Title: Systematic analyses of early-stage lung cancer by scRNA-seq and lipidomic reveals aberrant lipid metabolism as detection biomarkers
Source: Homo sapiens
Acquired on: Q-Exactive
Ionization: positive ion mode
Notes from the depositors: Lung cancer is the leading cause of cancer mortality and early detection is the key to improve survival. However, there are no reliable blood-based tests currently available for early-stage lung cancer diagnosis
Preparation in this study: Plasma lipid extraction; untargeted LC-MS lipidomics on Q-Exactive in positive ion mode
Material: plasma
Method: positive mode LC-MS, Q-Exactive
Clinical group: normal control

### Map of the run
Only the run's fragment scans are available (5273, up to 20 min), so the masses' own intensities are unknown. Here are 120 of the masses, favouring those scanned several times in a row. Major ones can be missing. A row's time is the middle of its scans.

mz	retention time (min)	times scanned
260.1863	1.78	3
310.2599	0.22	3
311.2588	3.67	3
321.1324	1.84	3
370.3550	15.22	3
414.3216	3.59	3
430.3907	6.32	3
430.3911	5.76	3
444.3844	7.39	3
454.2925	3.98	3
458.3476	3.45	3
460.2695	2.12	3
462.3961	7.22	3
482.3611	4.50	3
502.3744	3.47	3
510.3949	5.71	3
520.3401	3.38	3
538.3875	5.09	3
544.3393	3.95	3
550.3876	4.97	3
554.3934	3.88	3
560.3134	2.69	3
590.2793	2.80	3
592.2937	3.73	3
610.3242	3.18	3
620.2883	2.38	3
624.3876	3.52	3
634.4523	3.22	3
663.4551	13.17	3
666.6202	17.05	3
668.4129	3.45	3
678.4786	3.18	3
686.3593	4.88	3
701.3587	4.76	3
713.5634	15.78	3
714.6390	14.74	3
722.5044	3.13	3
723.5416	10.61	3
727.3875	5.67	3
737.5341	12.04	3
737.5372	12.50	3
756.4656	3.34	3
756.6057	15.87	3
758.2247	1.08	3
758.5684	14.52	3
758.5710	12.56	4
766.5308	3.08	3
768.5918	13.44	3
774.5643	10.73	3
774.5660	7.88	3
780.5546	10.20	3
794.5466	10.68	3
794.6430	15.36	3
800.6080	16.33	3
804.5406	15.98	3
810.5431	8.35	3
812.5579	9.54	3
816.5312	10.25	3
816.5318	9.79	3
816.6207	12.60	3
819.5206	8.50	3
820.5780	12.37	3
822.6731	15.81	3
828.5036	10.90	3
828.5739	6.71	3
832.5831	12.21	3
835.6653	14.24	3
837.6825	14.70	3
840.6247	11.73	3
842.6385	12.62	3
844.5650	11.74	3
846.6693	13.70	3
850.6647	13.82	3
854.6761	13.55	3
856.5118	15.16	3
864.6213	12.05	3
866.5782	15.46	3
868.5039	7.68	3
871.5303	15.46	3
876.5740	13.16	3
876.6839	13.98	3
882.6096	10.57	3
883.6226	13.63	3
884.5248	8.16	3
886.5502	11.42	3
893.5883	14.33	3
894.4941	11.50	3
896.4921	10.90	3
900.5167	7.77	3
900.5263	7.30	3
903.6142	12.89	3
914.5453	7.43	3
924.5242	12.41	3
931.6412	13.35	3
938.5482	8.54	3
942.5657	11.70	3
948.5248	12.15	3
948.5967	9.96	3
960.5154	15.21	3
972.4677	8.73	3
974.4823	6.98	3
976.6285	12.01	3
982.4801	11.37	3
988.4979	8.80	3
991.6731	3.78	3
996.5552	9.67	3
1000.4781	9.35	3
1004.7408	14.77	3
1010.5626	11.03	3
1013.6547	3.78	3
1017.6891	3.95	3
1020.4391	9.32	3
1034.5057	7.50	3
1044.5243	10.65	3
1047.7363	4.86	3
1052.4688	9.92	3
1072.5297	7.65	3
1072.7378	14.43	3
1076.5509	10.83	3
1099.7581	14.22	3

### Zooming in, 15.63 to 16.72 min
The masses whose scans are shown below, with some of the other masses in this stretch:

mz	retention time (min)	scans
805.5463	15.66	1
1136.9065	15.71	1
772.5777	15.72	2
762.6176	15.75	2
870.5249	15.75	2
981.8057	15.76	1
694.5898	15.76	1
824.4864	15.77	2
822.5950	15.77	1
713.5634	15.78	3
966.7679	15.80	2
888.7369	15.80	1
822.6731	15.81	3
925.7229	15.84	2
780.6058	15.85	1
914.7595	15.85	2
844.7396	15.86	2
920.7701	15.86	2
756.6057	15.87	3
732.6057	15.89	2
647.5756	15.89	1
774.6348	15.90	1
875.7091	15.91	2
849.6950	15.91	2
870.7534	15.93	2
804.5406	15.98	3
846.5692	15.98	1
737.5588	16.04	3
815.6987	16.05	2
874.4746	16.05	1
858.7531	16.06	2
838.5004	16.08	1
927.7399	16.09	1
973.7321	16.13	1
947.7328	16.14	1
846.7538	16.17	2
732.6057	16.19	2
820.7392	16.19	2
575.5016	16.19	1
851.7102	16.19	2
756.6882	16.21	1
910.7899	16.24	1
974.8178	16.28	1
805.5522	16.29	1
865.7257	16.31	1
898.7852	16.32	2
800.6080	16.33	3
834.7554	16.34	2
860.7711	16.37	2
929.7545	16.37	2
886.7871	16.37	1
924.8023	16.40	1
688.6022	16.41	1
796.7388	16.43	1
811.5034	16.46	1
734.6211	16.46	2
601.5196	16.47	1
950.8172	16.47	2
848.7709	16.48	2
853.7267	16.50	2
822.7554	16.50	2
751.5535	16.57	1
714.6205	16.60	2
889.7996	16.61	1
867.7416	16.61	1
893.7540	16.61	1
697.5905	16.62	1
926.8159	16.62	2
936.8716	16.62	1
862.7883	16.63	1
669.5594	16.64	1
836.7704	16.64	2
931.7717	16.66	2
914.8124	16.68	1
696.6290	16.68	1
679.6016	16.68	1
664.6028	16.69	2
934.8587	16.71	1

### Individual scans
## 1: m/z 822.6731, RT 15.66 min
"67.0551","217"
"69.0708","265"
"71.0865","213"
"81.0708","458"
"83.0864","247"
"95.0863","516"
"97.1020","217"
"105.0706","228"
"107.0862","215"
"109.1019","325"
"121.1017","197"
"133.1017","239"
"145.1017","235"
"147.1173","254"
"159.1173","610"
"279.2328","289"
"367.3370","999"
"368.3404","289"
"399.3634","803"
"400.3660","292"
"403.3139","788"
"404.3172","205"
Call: By mass alone: 133.1017 C10H13+, 121.1017 C9H13+, 109.1019 C8H13+, 107.0862 C8H11+, 105.0706 C8H9+, 97.1020 C7H13+, 95.0863 C7H11+, 83.0864 C6H11+, 81.0708 C6H9+, 71.0865 C5H11+, 69.0708 C5H9+, 67.0551 C5H7+.

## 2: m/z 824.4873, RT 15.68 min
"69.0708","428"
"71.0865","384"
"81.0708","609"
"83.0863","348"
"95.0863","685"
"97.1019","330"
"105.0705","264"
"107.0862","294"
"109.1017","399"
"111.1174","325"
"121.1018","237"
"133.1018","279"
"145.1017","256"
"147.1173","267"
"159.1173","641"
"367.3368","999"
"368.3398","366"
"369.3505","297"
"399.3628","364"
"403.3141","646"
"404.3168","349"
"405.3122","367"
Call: By mass alone: 133.1018 C10H13+, 121.1018 C9H13+, 111.1174 C8H15+, 109.1017 C8H13+, 107.0862 C8H11+, 105.0705 C8H9+, 97.1019 C7H13+, 95.0863 C7H11+, 83.0863 C6H11+, 81.0708 C6H9+, 71.0865 C5H11+, 69.0708 C5H9+.

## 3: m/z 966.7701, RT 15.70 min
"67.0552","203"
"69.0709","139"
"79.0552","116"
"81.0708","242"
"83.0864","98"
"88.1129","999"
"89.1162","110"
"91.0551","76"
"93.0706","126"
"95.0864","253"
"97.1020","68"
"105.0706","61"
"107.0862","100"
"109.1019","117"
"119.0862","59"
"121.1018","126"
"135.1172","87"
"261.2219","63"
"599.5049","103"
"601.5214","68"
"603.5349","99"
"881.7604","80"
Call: By mass alone: 121.1018 C9H13+, 119.0862 C9H11+, 109.1019 C8H13+, 107.0862 C8H11+, 105.0706 C8H9+, 97.1020 C7H13+, 95.0864 C7H11+, 93.0706 C7H9+, 91.0551 C7H7+, 88.1129 C5H14N+, 83.0864 C6H11+, 81.0708 C6H9+, 79.0552 C6H7+, 69.0709 C5H9+, 67.0552 C5H7+.

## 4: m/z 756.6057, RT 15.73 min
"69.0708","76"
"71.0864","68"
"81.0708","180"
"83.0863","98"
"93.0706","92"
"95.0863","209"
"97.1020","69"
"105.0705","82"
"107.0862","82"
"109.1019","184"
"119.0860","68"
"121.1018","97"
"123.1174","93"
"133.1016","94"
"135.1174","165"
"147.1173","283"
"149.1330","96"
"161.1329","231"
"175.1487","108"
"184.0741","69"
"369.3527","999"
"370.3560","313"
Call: By mass alone: 123.1174 C9H15+, 121.1018 C9H13+, 119.0860 C9H11+, 109.1019 C8H13+, 107.0862 C8H11+, 105.0705 C8H9+, 97.1020 C7H13+, 95.0863 C7H11+, 93.0706 C7H9+, 83.0863 C6H11+, 81.0708 C6H9+, 71.0864 C5H11+, 69.0708 C5H9+.

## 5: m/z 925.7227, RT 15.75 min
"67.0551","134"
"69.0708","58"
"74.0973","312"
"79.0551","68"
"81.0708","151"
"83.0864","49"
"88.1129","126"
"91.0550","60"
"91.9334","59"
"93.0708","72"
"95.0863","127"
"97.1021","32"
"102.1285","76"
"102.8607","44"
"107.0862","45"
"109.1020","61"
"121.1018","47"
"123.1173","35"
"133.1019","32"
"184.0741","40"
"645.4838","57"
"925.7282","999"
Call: Ion formula C59H98NaO6+; adduct and structure open. Class: Glycerolipids.
Annotated peaks:
  67.0551 C5H7+
  69.0708 C5H9+
  79.0551 C6H7+
  81.0708 C6H9+
  83.0864 C6H11+
  91.0550 C7H7+
  93.0708 C7H9+
  95.0863 C7H11+
  97.1021 C7H13+
  107.0862 C8H11+
  109.1020 C8H13+
  121.1018 C9H13+
  123.1173 C9H15+
  133.1019 C10H13+
  925.7282 C59H98NaO6+ (precursor)

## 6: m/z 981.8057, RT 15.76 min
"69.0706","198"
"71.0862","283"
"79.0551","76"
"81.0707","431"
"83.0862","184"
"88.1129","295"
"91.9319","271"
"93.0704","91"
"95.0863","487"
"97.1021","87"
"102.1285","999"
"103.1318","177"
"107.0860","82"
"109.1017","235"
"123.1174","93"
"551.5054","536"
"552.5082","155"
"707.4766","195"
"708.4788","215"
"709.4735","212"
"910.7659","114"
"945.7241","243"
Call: By mass alone: 123.1174 C9H15+, 109.1017 C8H13+, 107.0860 C8H11+, 102.1285 C6H16N+, 97.1021 C7H13+, 95.0863 C7H11+, 93.0704 C7H9+, 88.1129 C5H14N+, 83.0862 C6H11+, 81.0707 C6H9+, 79.0551 C6H7+, 71.0862 C5H11+, 69.0706 C5H9+.

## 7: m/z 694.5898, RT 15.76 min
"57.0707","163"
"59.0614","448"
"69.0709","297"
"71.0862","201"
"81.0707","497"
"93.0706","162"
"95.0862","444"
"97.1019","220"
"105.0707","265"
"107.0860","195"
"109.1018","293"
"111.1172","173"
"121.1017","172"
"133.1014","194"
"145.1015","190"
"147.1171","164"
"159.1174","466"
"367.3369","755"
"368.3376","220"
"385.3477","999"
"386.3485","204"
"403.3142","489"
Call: Tentative composition C43H81ClNO3+. Class: Steroids and steroid derivatives.
Annotated peaks:
  57.0707 C4H9+
  69.0709 C5H9+
  71.0862 C5H11+
  81.0707 C6H9+
  93.0706 C7H9+
  95.0862 C7H11+
  97.1019 C7H13+
  105.0707 C8H9+
  107.0860 C8H11+
  109.1018 C8H13+
  111.1172 C8H15+
  121.1017 C9H13+
  133.1014 C10H13+
  145.1015 C11H13+
  147.1171 C11H15+
  159.1174 C12H15+
  367.3369 C27H43+

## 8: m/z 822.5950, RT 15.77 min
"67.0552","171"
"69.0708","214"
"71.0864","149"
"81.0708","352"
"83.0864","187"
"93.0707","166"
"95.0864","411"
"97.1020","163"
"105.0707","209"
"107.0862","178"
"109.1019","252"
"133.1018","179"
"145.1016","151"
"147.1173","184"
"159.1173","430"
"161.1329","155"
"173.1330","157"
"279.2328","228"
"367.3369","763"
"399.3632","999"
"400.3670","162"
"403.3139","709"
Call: By mass alone: 133.1018 C10H13+, 109.1019 C8H13+, 107.0862 C8H11+, 105.0707 C8H9+, 97.1020 C7H13+, 95.0864 C7H11+, 93.0707 C7H9+, 83.0864 C6H11+, 81.0708 C6H9+, 71.0864 C5H11+, 69.0708 C5H9+, 67.0552 C5H7+.

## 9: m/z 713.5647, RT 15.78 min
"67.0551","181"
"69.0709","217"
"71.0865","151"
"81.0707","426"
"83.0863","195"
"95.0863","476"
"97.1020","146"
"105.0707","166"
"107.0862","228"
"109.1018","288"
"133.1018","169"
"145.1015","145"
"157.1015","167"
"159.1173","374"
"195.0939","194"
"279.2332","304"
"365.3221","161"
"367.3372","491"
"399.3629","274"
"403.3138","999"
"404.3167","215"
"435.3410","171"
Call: By mass alone: 133.1018 C10H13+, 109.1018 C8H13+, 107.0862 C8H11+, 105.0707 C8H9+, 97.1020 C7H13+, 95.0863 C7H11+, 83.0863 C6H11+, 81.0707 C6H9+, 71.0865 C5H11+, 69.0709 C5H9+, 67.0551 C5H7+.

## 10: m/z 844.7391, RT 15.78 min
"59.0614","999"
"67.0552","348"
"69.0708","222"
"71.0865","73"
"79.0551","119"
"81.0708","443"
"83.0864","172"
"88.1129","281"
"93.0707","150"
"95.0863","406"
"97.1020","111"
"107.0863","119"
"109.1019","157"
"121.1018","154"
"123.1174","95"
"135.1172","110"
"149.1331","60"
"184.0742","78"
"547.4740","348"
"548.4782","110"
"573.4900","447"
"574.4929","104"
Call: Ion formula C53H98NO6+; adduct and structure open. Class: Glycerolipids.
Annotated peaks:
  67.0552 C5H7+
  69.0708 C5H9+
  71.0865 C5H11+
  79.0551 C6H7+
  81.0708 C6H9+
  83.0864 C6H11+
  93.0707 C7H9+
  95.0863 C7H11+
  97.1020 C7H13+
  107.0863 C8H11+
  109.1019 C8H13+
  121.1018 C9H13+
  123.1174 C9H15+
  135.1172 C10H15+
  149.1331 C11H17+
  547.4740 C35H63O4+
  573.4900 C37H65O4+

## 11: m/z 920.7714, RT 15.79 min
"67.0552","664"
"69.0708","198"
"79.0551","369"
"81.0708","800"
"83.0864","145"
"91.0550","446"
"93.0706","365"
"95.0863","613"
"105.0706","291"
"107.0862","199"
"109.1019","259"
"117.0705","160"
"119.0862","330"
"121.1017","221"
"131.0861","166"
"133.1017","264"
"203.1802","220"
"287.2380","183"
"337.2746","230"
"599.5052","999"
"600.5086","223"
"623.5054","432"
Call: [M+NH4]+ of TG 56:8, C59H98O6 (rule-based lipid annotation).
Annotated peaks:
  67.0552 C5H7+
  69.0708 C5H9+
  79.0551 C6H7+
  81.0708 C6H9+
  83.0864 C6H11+
  91.0550 C7H7+
  93.0706 C7H9+
  95.0863 C7H11+
  105.0706 C8H9+
  107.0862 C8H11+
  109.1019 C8H13+
  117.0705 C9H9+
  119.0862 C9H11+
  121.1017 C9H13+
  131.0861 C10H11+
  133.1017 C10H13+
  203.1802 C15H23+
  287.2380 C20H31O+
  337.2746 C21H37O3+
  599.5052 C39H67O4+
  623.5054 C41H67O4+

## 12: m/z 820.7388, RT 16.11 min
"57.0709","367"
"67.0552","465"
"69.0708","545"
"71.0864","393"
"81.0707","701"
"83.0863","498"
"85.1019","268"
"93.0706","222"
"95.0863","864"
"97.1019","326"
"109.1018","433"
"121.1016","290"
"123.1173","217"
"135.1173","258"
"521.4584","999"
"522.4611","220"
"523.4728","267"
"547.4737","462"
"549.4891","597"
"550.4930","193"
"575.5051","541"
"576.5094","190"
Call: Level 3: TG 48:2 | C51H94O6 | [M+NH4]+. Sum composition; the individual chains are not resolved.
Annotated peaks:
  57.0709 C4H9+
  67.0552 C5H7+
  69.0708 C5H9+
  71.0864 C5H11+
  81.0707 C6H9+
  83.0863 C6H11+
  85.1019 C6H13+
  93.0706 C7H9+
  95.0863 C7H11+
  97.1019 C7H13+
  109.1018 C8H13+
  121.1016 C9H13+
  123.1173 C9H15+
  135.1173 C10H15+
  521.4584 C33H61O4+
  523.4728 C33H63O4+
  547.4737 C35H63O4+
  549.4891 C35H65O4+
  575.5051 C37H67O4+

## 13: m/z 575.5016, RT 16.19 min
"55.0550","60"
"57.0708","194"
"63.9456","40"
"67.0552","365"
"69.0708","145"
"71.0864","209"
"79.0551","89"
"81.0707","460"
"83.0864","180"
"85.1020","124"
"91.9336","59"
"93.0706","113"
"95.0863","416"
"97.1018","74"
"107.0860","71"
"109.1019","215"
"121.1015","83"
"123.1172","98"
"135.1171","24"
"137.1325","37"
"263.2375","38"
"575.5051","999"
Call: Ion formula C37H67O4+; adduct and structure open. Class: Glycerolipids.
Annotated peaks:
  55.0550 C4H7+
  57.0708 C4H9+
  67.0552 C5H7+
  69.0708 C5H9+
  71.0864 C5H11+
  79.0551 C6H7+
  81.0707 C6H9+
  83.0864 C6H11+
  85.1020 C6H13+
  93.0706 C7H9+
  95.0863 C7H11+
  97.1018 C7H13+
  107.0860 C8H11+
  109.1019 C8H13+
  121.1015 C9H13+
  123.1172 C9H15+
  135.1171 C10H15+
  137.1325 C10H17+
  263.2375 C18H31O+
  575.5051 C37H67O4+ (precursor)

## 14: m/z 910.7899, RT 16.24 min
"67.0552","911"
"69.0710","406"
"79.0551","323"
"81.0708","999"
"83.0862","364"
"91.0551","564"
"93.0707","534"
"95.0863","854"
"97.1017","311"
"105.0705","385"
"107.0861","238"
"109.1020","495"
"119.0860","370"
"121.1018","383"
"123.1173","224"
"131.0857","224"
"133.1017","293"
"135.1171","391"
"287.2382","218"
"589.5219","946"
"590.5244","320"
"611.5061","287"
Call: [M+NH4]+ of TG 55:6, C58H100O6 (rule-based lipid annotation).
Annotated peaks:
  67.0552 C5H7+
  69.0710 C5H9+
  79.0551 C6H7+
  81.0708 C6H9+
  83.0862 C6H11+
  91.0551 C7H7+
  93.0707 C7H9+
  95.0863 C7H11+
  97.1017 C7H13+
  105.0705 C8H9+
  107.0861 C8H11+
  109.1020 C8H13+
  119.0860 C9H11+
  121.1018 C9H13+
  123.1173 C9H15+
  131.0857 C10H11+
  133.1017 C10H13+
  135.1171 C10H15+
  287.2382 C20H31O+
  589.5219 C38H69O4+
  611.5061 C40H67O4+

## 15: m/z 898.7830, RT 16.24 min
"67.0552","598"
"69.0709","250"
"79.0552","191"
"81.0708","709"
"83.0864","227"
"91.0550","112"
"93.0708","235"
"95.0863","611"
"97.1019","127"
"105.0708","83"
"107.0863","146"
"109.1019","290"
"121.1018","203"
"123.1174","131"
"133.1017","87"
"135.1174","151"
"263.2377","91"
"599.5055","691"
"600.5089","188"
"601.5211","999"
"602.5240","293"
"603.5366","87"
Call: [M+NH4]+ of TG 54:5, C57H100O6 (rule-based lipid annotation).
Annotated peaks:
  67.0552 C5H7+
  69.0709 C5H9+
  79.0552 C6H7+
  81.0708 C6H9+
  83.0864 C6H11+
  91.0550 C7H7+
  93.0708 C7H9+
  95.0863 C7H11+
  97.1019 C7H13+
  105.0708 C8H9+
  107.0863 C8H11+
  109.1019 C8H13+
  121.1018 C9H13+
  123.1174 C9H15+
  133.1017 C10H13+
  135.1174 C10H15+
  263.2377 C18H31O+
  599.5055 C39H67O4+
  601.5211 C39H69O4+
  603.5366 C39H71O4+

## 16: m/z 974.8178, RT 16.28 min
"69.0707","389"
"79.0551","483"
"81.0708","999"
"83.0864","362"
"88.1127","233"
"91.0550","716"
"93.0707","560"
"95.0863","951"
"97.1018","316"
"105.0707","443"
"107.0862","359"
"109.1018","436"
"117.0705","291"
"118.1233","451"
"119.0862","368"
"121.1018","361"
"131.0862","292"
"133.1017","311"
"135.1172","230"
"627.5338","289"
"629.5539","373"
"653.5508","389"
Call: Ion formula C63H108NO6+; adduct and structure open. Class: Glycerolipids.
Annotated peaks:
  69.0707 C5H9+
  79.0551 C6H7+
  81.0708 C6H9+
  83.0864 C6H11+
  91.0550 C7H7+
  93.0707 C7H9+
  95.0863 C7H11+
  97.1018 C7H13+
  105.0707 C8H9+
  107.0862 C8H11+
  109.1018 C8H13+
  117.0705 C9H9+
  119.0862 C9H11+
  121.1018 C9H13+
  131.0862 C10H11+
  133.1017 C10H13+
  135.1172 C10H15+
  627.5338 C41H71O4+
  629.5539 C41H73O4+
  653.5508 C43H73O4+

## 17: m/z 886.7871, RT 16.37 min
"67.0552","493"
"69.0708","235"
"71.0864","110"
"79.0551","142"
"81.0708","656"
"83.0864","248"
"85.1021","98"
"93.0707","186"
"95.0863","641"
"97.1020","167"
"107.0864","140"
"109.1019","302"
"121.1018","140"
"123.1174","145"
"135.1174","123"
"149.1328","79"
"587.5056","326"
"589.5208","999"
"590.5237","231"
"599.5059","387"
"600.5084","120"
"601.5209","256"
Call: triacylglycerol; TG 53:4; C56H100O6; [M+NH4]+.
Annotated peaks:
  67.0552 C5H7+
  69.0708 C5H9+
  71.0864 C5H11+
  79.0551 C6H7+
  81.0708 C6H9+
  83.0864 C6H11+
  85.1021 C6H13+
  93.0707 C7H9+
  95.0863 C7H11+
  97.1020 C7H13+
  107.0864 C8H11+
  109.1019 C8H13+
  121.1018 C9H13+
  123.1174 C9H15+
  135.1174 C10H15+
  149.1328 C11H17+
  587.5056 C38H67O4+
  589.5208 C38H69O4+
  599.5059 C39H67O4+
  601.5209 C39H69O4+

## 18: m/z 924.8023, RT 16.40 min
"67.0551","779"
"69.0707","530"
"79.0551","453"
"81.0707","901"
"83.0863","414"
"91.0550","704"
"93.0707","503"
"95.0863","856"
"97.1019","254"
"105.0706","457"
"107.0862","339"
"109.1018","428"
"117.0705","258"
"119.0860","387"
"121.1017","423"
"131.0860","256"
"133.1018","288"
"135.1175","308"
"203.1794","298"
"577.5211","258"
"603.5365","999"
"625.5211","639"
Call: [M+NH4]+ of TG 56:6, C59H102O6 (rule-based lipid annotation).
Annotated peaks:
  67.0551 C5H7+
  69.0707 C5H9+
  79.0551 C6H7+
  81.0707 C6H9+
  83.0863 C6H11+
  91.0550 C7H7+
  93.0707 C7H9+
  95.0863 C7H11+
  97.1019 C7H13+
  105.0706 C8H9+
  107.0862 C8H11+
  109.1018 C8H13+
  117.0705 C9H9+
  119.0860 C9H11+
  121.1017 C9H13+
  131.0860 C10H11+
  133.1018 C10H13+
  135.1175 C10H15+
  203.1794 C15H23+
  577.5211 C37H69O4+
  603.5365 C39H71O4+
  625.5211 C41H69O4+

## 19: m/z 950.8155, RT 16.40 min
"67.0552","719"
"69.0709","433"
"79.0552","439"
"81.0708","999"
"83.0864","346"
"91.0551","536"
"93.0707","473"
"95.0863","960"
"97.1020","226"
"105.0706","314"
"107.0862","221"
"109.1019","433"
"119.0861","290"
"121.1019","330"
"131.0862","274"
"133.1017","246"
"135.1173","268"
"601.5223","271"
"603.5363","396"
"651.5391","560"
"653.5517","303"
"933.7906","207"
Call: Level 3: TG 58:7 | C61H104O6 | [M+NH4]+.
Annotated peaks:
  67.0552 C5H7+
  69.0709 C5H9+
  79.0552 C6H7+
  81.0708 C6H9+
  83.0864 C6H11+
  91.0551 C7H7+
  93.0707 C7H9+
  95.0863 C7H11+
  97.1020 C7H13+
  105.0706 C8H9+
  107.0862 C8H11+
  109.1019 C8H13+
  119.0861 C9H11+
  121.1019 C9H13+
  131.0862 C10H11+
  133.1017 C10H13+
  135.1173 C10H15+
  601.5223 C39H69O4+
  603.5363 C39H71O4+
  651.5391 C43H71O4+
  653.5517 C43H73O4+
  933.7906 C61H105O6+

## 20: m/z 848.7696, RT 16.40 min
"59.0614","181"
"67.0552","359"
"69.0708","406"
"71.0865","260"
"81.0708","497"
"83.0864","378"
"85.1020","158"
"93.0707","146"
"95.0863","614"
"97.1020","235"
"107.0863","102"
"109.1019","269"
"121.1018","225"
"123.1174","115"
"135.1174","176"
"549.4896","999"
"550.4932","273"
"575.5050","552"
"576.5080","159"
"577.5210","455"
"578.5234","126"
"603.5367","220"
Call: [M+NH4]+ of TG 50:2, C53H98O6 (rule-based lipid annotation).
Annotated peaks:
  67.0552 C5H7+
  69.0708 C5H9+
  71.0865 C5H11+
  81.0708 C6H9+
  83.0864 C6H11+
  85.1020 C6H13+
  93.0707 C7H9+
  95.0863 C7H11+
  97.1020 C7H13+
  107.0863 C8H11+
  109.1019 C8H13+
  121.1018 C9H13+
  123.1174 C9H15+
  135.1174 C10H15+
  549.4896 C35H65O4+
  575.5050 C37H67O4+
  577.5210 C37H69O4+
  603.5367 C39H71O4+

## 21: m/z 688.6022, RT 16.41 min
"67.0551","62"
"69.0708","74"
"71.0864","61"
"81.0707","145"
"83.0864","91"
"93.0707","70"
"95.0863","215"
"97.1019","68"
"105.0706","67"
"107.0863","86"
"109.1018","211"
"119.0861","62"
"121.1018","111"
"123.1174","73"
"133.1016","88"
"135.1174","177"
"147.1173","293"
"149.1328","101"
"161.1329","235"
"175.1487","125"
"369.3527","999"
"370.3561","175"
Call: [M+NH4]+ of CE 20:5, C47H74O2 (rule-based lipid annotation).
Annotated peaks:
  67.0551 C5H7+
  69.0708 C5H9+
  71.0864 C5H11+
  81.0707 C6H9+
  83.0864 C6H11+
  93.0707 C7H9+
  95.0863 C7H11+
  97.1019 C7H13+
  105.0706 C8H9+
  107.0863 C8H11+
  109.1018 C8H13+
  119.0861 C9H11+
  121.1018 C9H13+
  123.1174 C9H15+
  133.1016 C10H13+
  135.1174 C10H15+
  147.1173 C11H15+
  149.1328 C11H17+
  161.1329 C12H17+
  175.1487 C13H19+
  369.3527 C27H45+

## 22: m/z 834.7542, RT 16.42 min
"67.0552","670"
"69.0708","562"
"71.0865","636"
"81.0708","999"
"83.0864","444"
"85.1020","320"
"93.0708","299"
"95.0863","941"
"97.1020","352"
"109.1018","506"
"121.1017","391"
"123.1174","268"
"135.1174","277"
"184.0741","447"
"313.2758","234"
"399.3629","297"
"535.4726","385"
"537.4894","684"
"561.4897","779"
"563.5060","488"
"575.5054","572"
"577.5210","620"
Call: Formula only (level 4): ion C52H100NO6+; adduct uncertain.
Annotated peaks:
  67.0552 C5H7+
  69.0708 C5H9+
  71.0865 C5H11+
  81.0708 C6H9+
  83.0864 C6H11+
  85.1020 C6H13+
  93.0708 C7H9+
  95.0863 C7H11+
  97.1020 C7H13+
  109.1018 C8H13+
  121.1017 C9H13+
  123.1174 C9H15+
  135.1174 C10H15+
  313.2758 C19H37O3+
  399.3629 C28H47O+
  535.4726 C34H63O4+
  537.4894 C34H65O4+
  561.4897 C36H65O4+
  563.5060 C36H67O4+
  575.5054 C37H67O4+
  577.5210 C37H69O4+

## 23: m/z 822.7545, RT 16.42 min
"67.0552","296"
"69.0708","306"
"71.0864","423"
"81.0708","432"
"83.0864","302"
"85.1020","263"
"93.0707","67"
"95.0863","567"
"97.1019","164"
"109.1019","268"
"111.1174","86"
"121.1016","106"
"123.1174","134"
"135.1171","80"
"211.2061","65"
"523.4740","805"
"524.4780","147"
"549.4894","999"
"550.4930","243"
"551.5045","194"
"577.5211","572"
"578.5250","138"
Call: Lipid: TG 48:1 (C51H96O6, [M+NH4]+).
Annotated peaks:
  67.0552 C5H7+
  69.0708 C5H9+
  71.0864 C5H11+
  81.0708 C6H9+
  83.0864 C6H11+
  85.1020 C6H13+
  93.0707 C7H9+
  95.0863 C7H11+
  97.1019 C7H13+
  109.1019 C8H13+
  111.1174 C8H15+
  121.1016 C9H13+
  123.1174 C9H15+
  135.1171 C10H15+
  211.2061 C14H27O+
  523.4740 C33H63O4+
  549.4894 C35H65O4+
  551.5045 C35H67O4+
  577.5211 C37H69O4+

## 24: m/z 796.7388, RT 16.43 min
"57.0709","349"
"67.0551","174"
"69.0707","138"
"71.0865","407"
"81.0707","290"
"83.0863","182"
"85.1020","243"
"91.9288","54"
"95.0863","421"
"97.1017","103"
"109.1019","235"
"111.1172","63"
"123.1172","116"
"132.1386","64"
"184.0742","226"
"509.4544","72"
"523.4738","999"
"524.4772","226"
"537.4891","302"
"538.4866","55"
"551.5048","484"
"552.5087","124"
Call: triacylglycerol; TG 46:0; C49H94O6; [M+NH4]+.
Annotated peaks:
  57.0709 C4H9+
  67.0551 C5H7+
  69.0707 C5H9+
  71.0865 C5H11+
  81.0707 C6H9+
  83.0863 C6H11+
  85.1020 C6H13+
  95.0863 C7H11+
  97.1017 C7H13+
  109.1019 C8H13+
  111.1172 C8H15+
  123.1172 C9H15+
  132.1386 C7H18NO+
  523.4738 C33H63O4+
  537.4891 C34H65O4+
  538.4866 C33H64NO4+
  551.5048 C35H67O4+

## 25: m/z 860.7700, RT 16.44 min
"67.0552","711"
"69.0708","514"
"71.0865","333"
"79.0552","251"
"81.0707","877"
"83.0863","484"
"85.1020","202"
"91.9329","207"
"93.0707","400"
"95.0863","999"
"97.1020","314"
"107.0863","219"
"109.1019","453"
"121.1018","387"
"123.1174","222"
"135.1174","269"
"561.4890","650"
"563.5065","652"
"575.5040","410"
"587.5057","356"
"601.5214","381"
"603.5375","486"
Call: Ion formula C54H102NO6+; adduct and structure open. Class: Glycerolipids.
Annotated peaks:
  67.0552 C5H7+
  69.0708 C5H9+
  71.0865 C5H11+
  79.0552 C6H7+
  81.0707 C6H9+
  83.0863 C6H11+
  85.1020 C6H13+
  93.0707 C7H9+
  95.0863 C7H11+
  97.1020 C7H13+
  107.0863 C8H11+
  109.1019 C8H13+
  121.1018 C9H13+
  123.1174 C9H15+
  135.1174 C10H15+
  561.4890 C36H65O4+
  563.5065 C36H67O4+
  575.5040 C37H67O4+
  587.5057 C38H67O4+
  601.5214 C39H69O4+
  603.5375 C39H71O4+

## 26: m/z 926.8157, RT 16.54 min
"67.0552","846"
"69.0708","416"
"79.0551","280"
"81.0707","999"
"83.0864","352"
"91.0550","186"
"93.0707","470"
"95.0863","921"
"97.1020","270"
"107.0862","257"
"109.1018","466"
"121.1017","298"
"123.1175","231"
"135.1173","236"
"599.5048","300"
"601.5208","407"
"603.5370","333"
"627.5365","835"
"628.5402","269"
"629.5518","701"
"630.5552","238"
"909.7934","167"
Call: Ion formula C59H108NO6+; adduct and structure open. Class: Glycerolipids.
Annotated peaks:
  67.0552 C5H7+
  69.0708 C5H9+
  79.0551 C6H7+
  81.0707 C6H9+
  83.0864 C6H11+
  91.0550 C7H7+
  93.0707 C7H9+
  95.0863 C7H11+
  97.1020 C7H13+
  107.0862 C8H11+
  109.1018 C8H13+
  121.1017 C9H13+
  123.1175 C9H15+
  135.1173 C10H15+
  599.5048 C39H67O4+
  601.5208 C39H69O4+
  603.5370 C39H71O4+
  627.5365 C41H71O4+
  629.5518 C41H73O4+
  909.7934 C59H105O6+

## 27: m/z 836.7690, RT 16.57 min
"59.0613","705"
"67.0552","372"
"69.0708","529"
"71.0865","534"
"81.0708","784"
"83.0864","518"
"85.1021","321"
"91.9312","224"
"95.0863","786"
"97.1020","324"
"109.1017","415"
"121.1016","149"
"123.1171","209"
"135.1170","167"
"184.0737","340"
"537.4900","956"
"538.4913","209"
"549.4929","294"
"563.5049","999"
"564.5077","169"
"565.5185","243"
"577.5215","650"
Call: Lipid: TG 49:1 (C52H98O6, [M+NH4]+).
Annotated peaks:
  67.0552 C5H7+
  69.0708 C5H9+
  71.0865 C5H11+
  81.0708 C6H9+
  83.0864 C6H11+
  85.1021 C6H13+
  95.0863 C7H11+
  97.1020 C7H13+
  109.1017 C8H13+
  121.1016 C9H13+
  123.1171 C9H15+
  135.1170 C10H15+
  537.4900 C34H65O4+
  549.4929 C35H65O4+
  563.5049 C36H67O4+
  565.5185 C36H69O4+
  577.5215 C37H69O4+

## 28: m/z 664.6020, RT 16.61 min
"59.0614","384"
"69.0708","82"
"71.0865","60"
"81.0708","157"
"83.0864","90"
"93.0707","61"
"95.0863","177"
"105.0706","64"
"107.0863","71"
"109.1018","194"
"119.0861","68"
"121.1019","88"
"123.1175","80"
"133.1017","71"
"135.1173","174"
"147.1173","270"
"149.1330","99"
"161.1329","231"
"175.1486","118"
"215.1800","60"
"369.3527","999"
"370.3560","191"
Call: CE 18:3, C45H74O2, [M+NH4]+; cholesteryl ester by its class-specific fragments.
Annotated peaks:
  69.0708 C5H9+
  71.0865 C5H11+
  81.0708 C6H9+
  83.0864 C6H11+
  93.0707 C7H9+
  95.0863 C7H11+
  105.0706 C8H9+
  107.0863 C8H11+
  109.1018 C8H13+
  119.0861 C9H11+
  121.1019 C9H13+
  123.1175 C9H15+
  133.1017 C10H13+
  135.1173 C10H15+
  147.1173 C11H15+
  149.1330 C11H17+
  161.1329 C12H17+
  175.1486 C13H19+
  215.1800 C16H23+
  369.3527 C27H45+

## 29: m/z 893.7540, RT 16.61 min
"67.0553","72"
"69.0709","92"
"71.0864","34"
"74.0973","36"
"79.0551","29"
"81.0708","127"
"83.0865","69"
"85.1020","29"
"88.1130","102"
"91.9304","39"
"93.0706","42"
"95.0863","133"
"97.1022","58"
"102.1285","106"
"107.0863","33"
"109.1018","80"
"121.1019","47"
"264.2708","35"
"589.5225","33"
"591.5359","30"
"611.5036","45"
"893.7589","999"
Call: Tentative composition C56H102NaO6+.
Annotated peaks:
  67.0553 C5H7+
  69.0709 C5H9+
  71.0864 C5H11+
  79.0551 C6H7+
  81.0708 C6H9+
  83.0865 C6H11+
  85.1020 C6H13+
  93.0706 C7H9+
  95.0863 C7H11+
  97.1022 C7H13+
  107.0863 C8H11+
  109.1018 C8H13+
  121.1019 C9H13+
  893.7589 C56H102NaO6+ (precursor)

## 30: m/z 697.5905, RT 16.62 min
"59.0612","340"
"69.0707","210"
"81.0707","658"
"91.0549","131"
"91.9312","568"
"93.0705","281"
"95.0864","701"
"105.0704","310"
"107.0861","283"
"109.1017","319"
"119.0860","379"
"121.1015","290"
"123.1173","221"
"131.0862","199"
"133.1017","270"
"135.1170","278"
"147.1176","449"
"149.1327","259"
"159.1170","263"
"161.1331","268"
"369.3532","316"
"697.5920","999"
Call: Ion formula C49H77O2+; adduct and structure open. Another ion of the same compound would help confirm this.
Annotated peaks:
  69.0707 C5H9+
  81.0707 C6H9+
  91.0549 C7H7+
  93.0705 C7H9+
  95.0864 C7H11+
  105.0704 C8H9+
  107.0861 C8H11+
  109.1017 C8H13+
  119.0860 C9H11+
  121.1015 C9H13+
  123.1173 C9H15+
  131.0862 C10H11+
  133.1017 C10H13+
  135.1170 C10H15+
  147.1176 C11H15+
  149.1327 C11H17+
  159.1170 C12H15+
  161.1331 C12H17+
  369.3532 C27H45+
  697.5920 C49H77O2+ (precursor)

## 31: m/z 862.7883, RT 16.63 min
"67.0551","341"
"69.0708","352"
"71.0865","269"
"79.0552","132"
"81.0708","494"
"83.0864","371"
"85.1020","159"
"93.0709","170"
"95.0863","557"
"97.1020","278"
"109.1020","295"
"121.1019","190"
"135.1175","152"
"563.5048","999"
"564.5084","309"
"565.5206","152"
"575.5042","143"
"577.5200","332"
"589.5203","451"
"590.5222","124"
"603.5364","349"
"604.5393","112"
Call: Lipid: TG 51:2 (C54H100O6, [M+NH4]+).
Annotated peaks:
  67.0551 C5H7+
  69.0708 C5H9+
  71.0865 C5H11+
  79.0552 C6H7+
  81.0708 C6H9+
  83.0864 C6H11+
  85.1020 C6H13+
  93.0709 C7H9+
  95.0863 C7H11+
  97.1020 C7H13+
  109.1020 C8H13+
  121.1019 C9H13+
  135.1175 C10H15+
  563.5048 C36H67O4+
  565.5206 C36H69O4+
  575.5042 C37H67O4+
  577.5200 C37H69O4+
  589.5203 C38H69O4+
  603.5364 C39H71O4+

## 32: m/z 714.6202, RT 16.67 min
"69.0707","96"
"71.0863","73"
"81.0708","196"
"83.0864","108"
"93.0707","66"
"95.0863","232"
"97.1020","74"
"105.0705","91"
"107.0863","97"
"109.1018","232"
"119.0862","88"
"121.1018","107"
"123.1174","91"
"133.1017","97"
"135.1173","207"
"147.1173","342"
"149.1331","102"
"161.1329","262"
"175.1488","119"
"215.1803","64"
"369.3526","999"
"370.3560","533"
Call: cholesteryl ester; CE 22:6; C49H76O2; [M+NH4]+.
Annotated peaks:
  69.0707 C5H9+
  71.0863 C5H11+
  81.0708 C6H9+
  83.0864 C6H11+
  93.0707 C7H9+
  95.0863 C7H11+
  97.1020 C7H13+
  105.0705 C8H9+
  107.0863 C8H11+
  109.1018 C8H13+
  119.0862 C9H11+
  121.1018 C9H13+
  123.1174 C9H15+
  133.1017 C10H13+
  135.1173 C10H15+
  147.1173 C11H15+
  149.1331 C11H17+
  161.1329 C12H17+
  175.1488 C13H19+
  215.1803 C16H23+
  369.3526 C27H45+

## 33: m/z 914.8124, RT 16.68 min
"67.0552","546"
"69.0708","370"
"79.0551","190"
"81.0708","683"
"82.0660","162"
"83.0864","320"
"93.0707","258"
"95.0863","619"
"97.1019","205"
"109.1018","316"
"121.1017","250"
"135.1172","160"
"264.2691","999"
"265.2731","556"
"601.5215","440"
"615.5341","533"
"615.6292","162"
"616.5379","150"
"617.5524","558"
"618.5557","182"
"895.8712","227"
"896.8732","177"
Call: Ion formula C58H108NO6+; adduct and structure open. Class: Glycerolipids.
Annotated peaks:
  67.0552 C5H7+
  69.0708 C5H9+
  79.0551 C6H7+
  81.0708 C6H9+
  83.0864 C6H11+
  93.0707 C7H9+
  95.0863 C7H11+
  97.1019 C7H13+
  109.1018 C8H13+
  121.1017 C9H13+
  135.1172 C10H15+
  264.2691 C18H34N+
  601.5215 C39H69O4+
  615.5341 C40H71O4+
  617.5524 C40H73O4+

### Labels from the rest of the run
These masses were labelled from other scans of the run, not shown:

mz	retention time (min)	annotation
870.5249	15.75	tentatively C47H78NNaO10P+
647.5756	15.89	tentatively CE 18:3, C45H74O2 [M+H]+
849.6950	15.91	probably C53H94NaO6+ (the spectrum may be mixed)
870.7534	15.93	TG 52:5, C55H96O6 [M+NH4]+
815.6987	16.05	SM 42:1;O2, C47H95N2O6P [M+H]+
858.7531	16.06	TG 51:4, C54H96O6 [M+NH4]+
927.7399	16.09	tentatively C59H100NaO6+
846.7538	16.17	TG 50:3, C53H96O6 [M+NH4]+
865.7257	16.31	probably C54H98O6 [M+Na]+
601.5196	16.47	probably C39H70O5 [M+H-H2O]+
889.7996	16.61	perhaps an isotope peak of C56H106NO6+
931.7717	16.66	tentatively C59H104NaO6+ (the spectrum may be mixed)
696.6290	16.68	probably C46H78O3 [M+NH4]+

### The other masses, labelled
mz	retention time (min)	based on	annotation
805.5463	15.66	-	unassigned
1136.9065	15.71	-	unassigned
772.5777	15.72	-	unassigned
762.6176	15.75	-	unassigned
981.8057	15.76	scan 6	unassigned
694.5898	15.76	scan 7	tentatively C43H81ClNO3+
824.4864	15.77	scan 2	unassigned
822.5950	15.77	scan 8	unassigned
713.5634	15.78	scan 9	unassigned
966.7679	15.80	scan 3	unassigned
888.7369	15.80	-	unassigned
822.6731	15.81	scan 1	unassigned
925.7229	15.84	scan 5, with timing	probably [M+Na]+ of the molecule that gives 920.7701 (TG 56:8)
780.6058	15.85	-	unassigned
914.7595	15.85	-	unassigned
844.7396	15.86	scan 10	C53H98NO6+
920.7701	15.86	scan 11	TG 56:8, C59H98O6 [M+NH4]+
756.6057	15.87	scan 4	unassigned
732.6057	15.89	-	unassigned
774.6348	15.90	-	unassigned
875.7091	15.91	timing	probably [M+Na]+ of the molecule that gives 870.7534 (TG 52:5)
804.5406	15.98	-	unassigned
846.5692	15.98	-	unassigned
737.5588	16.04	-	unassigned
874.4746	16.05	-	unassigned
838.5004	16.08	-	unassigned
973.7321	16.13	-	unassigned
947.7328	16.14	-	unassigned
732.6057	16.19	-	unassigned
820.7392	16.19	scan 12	TG 48:2, C51H94O6 [M+NH4]+
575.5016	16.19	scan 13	C37H67O4+
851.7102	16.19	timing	probably [M+Na]+ of the molecule that gives 846.7538 (TG 50:3)
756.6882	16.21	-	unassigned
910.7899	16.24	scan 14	TG 55:6, C58H100O6 [M+NH4]+
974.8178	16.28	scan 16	C63H108NO6+
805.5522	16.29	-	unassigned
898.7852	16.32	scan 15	TG 54:5, C57H100O6 [M+NH4]+
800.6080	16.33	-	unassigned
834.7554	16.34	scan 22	C52H100NO6+
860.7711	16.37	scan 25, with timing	probably [M+NH4]+ of the molecule that gives 865.7257 (C54H98O6)
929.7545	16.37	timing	probably [M+Na]+ of the molecule that gives 924.8023 (TG 56:6)
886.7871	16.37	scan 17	TG 53:4, C56H100O6 [M+NH4]+
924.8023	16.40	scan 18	TG 56:6, C59H102O6 [M+NH4]+
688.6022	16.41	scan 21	CE 20:5, C47H74O2 [M+NH4]+
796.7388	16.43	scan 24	TG 46:0, C49H94O6 [M+NH4]+
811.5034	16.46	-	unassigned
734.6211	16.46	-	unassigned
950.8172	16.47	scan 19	TG 58:7, C61H104O6 [M+NH4]+
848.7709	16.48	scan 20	TG 50:2, C53H98O6 [M+NH4]+
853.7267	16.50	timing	probably [M+Na]+ of the molecule that gives 848.7709 (TG 50:2)
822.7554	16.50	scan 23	TG 48:1, C51H96O6 [M+NH4]+
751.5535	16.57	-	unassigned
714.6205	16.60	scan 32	CE 22:6, C49H76O2 [M+NH4]+
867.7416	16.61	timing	probably [M+Na]+ of the molecule that gives 862.7883 (TG 51:2)
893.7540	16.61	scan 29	tentatively C56H102NaO6+
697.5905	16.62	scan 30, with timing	probably [M+H]+ of the molecule that gives 714.6205 (CE 22:6)
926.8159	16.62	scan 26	C59H108NO6+
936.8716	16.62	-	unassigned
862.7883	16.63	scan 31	TG 51:2, C54H100O6 [M+NH4]+
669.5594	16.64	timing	probably [M+Na]+ of the molecule that gives 664.6028 (CE 18:3)
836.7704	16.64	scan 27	TG 49:1, C52H98O6 [M+NH4]+
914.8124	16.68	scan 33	C58H108NO6+
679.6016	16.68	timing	probably [M+H]+ of the molecule that gives 696.6290 (C46H78O3)
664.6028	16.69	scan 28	CE 18:3, C45H74O2 [M+NH4]+
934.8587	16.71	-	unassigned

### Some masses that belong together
- At 15.86 min, 2 masses probably come from one molecule, TG 56:8 (C59H98O6): 920.7701 [M+NH4]+ and 925.7229 [M+Na]+.
- At 15.93 min, 2 masses probably come from one molecule, TG 52:5 (C55H96O6): 870.7534 [M+NH4]+ and 875.7091 [M+Na]+.
- At 16.17 min, 2 masses probably come from one molecule, TG 50:3 (C53H96O6): 846.7538 [M+NH4]+ and 851.7102 [M+Na]+.
- At 16.31 min, 2 masses probably come from one molecule, C54H98O6: 865.7257 [M+Na]+ and 860.7711 [M+NH4]+.
- At 16.40 min, 2 masses probably come from one molecule, TG 56:6 (C59H102O6): 924.8023 [M+NH4]+ and 929.7545 [M+Na]+.
- At 16.48 min, 2 masses probably come from one molecule, TG 50:2 (C53H98O6): 848.7709 [M+NH4]+ and 853.7267 [M+Na]+.
- At 16.60 min, 2 masses probably come from one molecule, CE 22:6 (C49H76O2): 714.6205 [M+NH4]+ and 697.5905 [M+H]+.
- At 16.63 min, 2 masses probably come from one molecule, TG 51:2 (C54H100O6): 862.7883 [M+NH4]+ and 867.7416 [M+Na]+.
- At 16.68 min, 2 masses probably come from one molecule, C46H78O3: 696.6290 [M+NH4]+ and 679.6016 [M+H]+.
- At 16.69 min, 2 masses probably come from one molecule, CE 18:3 (C45H74O2): 664.6028 [M+NH4]+ and 669.5594 [M+Na]+.